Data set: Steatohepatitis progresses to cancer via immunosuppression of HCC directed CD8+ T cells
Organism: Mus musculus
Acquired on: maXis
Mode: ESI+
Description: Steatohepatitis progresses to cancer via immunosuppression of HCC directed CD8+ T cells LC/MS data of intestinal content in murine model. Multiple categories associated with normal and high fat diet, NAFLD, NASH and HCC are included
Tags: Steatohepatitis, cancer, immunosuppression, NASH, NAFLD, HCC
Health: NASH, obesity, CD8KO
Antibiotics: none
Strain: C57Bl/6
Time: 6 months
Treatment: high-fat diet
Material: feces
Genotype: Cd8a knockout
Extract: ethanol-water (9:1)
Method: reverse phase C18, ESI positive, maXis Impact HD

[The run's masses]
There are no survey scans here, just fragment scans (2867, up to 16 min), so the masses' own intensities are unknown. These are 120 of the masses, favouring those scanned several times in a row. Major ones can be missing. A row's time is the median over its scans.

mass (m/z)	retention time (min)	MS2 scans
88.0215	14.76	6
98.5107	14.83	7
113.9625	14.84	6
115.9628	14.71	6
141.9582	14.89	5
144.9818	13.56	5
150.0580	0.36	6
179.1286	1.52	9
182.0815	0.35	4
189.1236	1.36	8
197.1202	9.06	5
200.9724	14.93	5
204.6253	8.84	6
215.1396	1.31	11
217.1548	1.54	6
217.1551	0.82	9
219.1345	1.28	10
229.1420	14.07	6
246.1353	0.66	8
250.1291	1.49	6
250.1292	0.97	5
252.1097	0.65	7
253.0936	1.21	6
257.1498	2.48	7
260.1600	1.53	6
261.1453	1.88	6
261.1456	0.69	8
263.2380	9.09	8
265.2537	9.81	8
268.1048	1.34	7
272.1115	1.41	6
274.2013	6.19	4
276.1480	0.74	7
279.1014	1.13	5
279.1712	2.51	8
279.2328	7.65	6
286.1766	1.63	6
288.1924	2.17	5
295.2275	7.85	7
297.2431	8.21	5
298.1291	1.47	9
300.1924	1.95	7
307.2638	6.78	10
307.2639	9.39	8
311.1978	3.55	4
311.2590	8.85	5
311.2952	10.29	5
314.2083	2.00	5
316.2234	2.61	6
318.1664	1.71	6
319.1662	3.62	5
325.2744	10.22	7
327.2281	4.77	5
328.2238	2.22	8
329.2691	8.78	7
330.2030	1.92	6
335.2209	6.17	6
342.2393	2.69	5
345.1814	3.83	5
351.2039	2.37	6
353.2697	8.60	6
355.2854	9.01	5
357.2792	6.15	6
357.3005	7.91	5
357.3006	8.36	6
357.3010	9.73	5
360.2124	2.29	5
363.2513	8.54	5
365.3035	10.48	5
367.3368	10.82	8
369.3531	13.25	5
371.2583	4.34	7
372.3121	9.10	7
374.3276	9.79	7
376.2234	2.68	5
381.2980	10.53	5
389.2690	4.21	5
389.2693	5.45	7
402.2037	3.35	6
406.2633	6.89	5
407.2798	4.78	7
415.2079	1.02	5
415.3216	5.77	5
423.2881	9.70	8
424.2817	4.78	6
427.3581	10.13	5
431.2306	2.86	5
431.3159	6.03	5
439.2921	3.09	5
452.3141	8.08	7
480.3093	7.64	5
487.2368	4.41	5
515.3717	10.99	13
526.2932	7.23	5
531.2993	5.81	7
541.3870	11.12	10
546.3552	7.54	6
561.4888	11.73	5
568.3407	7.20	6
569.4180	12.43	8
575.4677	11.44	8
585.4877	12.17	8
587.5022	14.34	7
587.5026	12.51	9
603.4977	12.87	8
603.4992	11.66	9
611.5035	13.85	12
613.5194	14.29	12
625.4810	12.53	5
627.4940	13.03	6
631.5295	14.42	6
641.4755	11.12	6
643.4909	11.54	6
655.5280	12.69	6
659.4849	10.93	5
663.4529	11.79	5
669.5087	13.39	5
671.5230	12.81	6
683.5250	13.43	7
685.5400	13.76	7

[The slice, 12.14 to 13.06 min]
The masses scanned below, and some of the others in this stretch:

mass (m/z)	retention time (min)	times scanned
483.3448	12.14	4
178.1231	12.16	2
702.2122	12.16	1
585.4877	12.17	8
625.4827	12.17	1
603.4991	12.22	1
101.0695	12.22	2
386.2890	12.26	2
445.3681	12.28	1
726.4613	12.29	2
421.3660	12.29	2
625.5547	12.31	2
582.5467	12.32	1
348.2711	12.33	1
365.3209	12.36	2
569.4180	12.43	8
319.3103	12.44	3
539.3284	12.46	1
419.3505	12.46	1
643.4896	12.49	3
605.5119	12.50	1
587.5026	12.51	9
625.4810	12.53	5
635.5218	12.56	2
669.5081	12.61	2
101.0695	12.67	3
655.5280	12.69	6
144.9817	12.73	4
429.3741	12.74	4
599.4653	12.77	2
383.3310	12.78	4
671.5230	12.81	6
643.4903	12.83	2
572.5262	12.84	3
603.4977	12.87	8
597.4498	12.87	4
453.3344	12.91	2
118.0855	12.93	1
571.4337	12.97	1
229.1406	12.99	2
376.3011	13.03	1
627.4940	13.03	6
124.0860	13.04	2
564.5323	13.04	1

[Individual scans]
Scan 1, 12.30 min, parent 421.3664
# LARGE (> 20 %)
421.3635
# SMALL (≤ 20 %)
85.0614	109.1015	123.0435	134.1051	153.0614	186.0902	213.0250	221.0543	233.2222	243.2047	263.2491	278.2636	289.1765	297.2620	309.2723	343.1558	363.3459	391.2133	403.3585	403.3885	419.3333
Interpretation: Best ion formula, uncertain: C25H50NaO3+. Another ion of the same compound would help confirm this.

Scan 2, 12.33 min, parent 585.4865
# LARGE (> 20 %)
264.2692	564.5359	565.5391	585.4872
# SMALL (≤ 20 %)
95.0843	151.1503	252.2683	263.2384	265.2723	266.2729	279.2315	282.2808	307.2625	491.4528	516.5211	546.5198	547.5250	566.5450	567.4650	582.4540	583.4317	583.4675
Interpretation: Best ion formula, uncertain: C38H65O4+. A better scan would help confirm this. Some main peaks are unassigned, so the spectrum may be mixed.

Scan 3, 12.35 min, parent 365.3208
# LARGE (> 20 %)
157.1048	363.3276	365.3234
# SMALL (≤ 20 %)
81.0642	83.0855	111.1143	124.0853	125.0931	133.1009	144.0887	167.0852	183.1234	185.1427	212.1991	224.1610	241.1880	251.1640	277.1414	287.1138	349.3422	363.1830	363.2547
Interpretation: Low-mass fragments fit 133.1009 C10H13+, 83.0855 C6H11+. No formula scored well. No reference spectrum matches.

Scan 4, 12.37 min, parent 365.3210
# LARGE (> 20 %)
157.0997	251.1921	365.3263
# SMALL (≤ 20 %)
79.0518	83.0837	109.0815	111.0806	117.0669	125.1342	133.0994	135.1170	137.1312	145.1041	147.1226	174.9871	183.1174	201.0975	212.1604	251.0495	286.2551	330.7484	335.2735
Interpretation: Low-mass fragments fit 157.0997 C12H13+, 147.1226 C5H15N4O+, 137.1312 C10H17+, 135.1170 C10H15+, 111.0806 C7H11O+. No formula scored well. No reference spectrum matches.

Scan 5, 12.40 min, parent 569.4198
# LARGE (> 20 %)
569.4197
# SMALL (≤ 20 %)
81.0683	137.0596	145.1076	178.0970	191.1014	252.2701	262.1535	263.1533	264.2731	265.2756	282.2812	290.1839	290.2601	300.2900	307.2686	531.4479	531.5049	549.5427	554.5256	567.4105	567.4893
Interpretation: Low-mass fragments fit 145.1076 C5H13N4O+. No formula scored well. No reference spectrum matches.

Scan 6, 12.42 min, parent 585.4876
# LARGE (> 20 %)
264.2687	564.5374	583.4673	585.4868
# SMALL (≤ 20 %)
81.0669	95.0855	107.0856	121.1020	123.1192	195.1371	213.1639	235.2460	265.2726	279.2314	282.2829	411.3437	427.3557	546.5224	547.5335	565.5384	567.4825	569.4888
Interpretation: Best ion formula, uncertain: C38H65O4+. A better scan would help confirm this.

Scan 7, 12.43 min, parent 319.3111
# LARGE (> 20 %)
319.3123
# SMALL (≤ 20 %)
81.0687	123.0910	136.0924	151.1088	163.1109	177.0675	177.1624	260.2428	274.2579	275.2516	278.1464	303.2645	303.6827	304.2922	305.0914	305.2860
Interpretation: Low-mass fragments fit 123.0910 C7H11N2+, 81.0687 C6H9+. No formula scored well. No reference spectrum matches.

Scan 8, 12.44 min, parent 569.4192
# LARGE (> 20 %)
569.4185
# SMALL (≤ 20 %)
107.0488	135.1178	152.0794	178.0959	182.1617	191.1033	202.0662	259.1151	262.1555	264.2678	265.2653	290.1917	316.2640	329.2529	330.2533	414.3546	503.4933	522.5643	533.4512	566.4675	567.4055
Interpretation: Low-mass fragments fit 107.0488 C7H7O+. No formula scored well. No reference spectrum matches.

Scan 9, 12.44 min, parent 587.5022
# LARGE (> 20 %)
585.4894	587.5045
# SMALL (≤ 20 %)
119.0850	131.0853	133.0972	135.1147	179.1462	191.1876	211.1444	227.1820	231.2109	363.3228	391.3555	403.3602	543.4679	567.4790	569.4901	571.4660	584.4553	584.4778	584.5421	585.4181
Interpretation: Best ion formula, uncertain: C38H67O4+. A better scan would help confirm this.

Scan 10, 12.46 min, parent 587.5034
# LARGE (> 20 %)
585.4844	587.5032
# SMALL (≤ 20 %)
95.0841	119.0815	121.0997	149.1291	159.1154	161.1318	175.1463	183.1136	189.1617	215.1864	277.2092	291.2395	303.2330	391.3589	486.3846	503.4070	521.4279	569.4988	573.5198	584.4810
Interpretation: Best ion formula, uncertain: C38H67O4+.

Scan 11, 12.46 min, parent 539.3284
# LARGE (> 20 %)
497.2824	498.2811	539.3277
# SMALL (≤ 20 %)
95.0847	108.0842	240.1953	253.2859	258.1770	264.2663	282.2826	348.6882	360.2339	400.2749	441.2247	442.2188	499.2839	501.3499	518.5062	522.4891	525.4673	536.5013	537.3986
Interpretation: Low-mass fragments fit 95.0847 C7H11+. No formula scored well. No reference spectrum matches.

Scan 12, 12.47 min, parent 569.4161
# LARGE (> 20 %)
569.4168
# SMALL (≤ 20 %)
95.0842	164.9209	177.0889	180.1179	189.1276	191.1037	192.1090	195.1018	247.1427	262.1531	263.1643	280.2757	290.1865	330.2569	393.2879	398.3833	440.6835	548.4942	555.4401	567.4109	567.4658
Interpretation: Low-mass fragments fit 95.0842 C7H11+. No formula scored well. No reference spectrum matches.

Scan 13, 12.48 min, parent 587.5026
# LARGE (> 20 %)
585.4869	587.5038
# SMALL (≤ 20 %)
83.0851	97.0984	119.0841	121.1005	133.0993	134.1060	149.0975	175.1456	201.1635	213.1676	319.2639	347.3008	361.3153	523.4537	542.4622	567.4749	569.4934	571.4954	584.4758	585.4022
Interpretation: Best ion formula, uncertain: C38H67O4+.

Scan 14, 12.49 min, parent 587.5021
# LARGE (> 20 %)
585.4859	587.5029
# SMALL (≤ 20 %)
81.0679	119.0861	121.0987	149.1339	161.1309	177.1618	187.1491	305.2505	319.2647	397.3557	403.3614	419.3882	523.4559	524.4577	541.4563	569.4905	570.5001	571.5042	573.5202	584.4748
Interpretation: Best ion formula, uncertain: C38H67O4+. A better scan would help confirm this.

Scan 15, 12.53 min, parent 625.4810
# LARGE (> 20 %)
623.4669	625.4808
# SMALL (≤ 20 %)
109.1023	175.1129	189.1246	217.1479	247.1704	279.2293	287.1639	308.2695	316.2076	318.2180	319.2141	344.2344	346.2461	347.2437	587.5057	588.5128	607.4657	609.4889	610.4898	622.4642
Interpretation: Best ion formula, uncertain: C38H66NaO5+. Another ion of the same compound would help confirm this.

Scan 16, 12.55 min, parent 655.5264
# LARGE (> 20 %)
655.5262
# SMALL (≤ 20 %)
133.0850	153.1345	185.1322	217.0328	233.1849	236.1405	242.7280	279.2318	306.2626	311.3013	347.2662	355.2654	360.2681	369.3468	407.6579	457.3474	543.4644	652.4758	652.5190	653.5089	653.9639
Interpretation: No formula scored well. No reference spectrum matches.

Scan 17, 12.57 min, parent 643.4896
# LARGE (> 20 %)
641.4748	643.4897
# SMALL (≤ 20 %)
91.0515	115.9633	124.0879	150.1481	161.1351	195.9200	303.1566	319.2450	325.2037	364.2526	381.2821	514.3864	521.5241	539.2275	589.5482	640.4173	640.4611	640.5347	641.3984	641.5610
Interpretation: Best ion formula, uncertain: C38H68NaO6+. A better scan would help confirm this.

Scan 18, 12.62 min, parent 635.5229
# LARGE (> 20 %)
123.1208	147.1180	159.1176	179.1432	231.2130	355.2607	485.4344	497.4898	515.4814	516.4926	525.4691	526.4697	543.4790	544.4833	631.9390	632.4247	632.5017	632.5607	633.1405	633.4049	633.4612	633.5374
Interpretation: Composition C39H71O6+; not identified further. A better scan would help confirm this.

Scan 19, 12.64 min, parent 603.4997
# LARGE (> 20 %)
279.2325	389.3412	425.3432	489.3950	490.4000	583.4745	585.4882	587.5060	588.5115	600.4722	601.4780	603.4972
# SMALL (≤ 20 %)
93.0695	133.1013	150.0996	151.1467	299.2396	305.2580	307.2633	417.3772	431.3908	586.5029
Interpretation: Best ion formula, uncertain: C38H67O5+.

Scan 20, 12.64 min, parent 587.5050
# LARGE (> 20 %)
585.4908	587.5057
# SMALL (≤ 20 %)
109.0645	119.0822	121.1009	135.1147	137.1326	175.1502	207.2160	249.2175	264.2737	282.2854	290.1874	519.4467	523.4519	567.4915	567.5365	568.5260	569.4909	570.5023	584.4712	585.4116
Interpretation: Mass differences fit H2O to 569.4909. Low-mass fragments fit 137.1326 C10H17+, 121.1009 C9H13+, 109.0645 C7H9O+. No formula scored well. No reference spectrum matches.

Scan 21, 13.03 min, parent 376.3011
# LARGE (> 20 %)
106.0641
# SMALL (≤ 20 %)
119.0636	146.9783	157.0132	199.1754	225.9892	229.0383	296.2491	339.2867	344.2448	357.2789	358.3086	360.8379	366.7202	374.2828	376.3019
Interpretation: Low-mass fragments fit 106.0641 C7H8N+. Formula candidates: C27H38N+ 0.25. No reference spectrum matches.

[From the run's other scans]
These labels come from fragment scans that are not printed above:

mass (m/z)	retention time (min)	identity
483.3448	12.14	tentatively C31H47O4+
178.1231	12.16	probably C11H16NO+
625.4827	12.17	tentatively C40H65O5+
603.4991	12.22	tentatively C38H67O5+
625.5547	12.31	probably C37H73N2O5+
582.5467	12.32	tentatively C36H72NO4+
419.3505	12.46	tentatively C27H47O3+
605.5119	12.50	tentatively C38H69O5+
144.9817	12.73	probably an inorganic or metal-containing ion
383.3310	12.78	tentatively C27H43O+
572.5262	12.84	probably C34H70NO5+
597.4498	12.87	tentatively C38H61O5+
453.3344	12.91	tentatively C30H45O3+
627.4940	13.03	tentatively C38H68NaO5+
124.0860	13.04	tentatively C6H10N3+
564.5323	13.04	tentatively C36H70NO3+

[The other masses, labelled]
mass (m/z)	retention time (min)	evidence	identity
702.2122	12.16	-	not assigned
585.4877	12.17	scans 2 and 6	tentatively C38H65O4+ (the spectrum may be mixed)
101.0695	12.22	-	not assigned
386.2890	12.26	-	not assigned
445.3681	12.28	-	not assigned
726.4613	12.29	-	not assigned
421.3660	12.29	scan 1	tentatively C25H50NaO3+
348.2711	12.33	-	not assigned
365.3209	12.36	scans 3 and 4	not assigned
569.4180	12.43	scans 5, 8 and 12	not assigned
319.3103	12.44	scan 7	not assigned
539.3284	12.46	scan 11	not assigned
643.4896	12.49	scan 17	tentatively C38H68NaO6+
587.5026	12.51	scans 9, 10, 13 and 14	tentatively C38H67O4+
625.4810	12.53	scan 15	tentatively C38H66NaO5+
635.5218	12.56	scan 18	probably C39H71O6+
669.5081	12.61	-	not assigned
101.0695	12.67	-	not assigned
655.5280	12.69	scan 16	not assigned
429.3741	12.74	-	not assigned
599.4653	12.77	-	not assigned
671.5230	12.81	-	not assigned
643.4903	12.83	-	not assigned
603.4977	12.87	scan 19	tentatively C38H67O5+
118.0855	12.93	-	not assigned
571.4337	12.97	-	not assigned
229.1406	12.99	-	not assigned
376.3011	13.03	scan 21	not assigned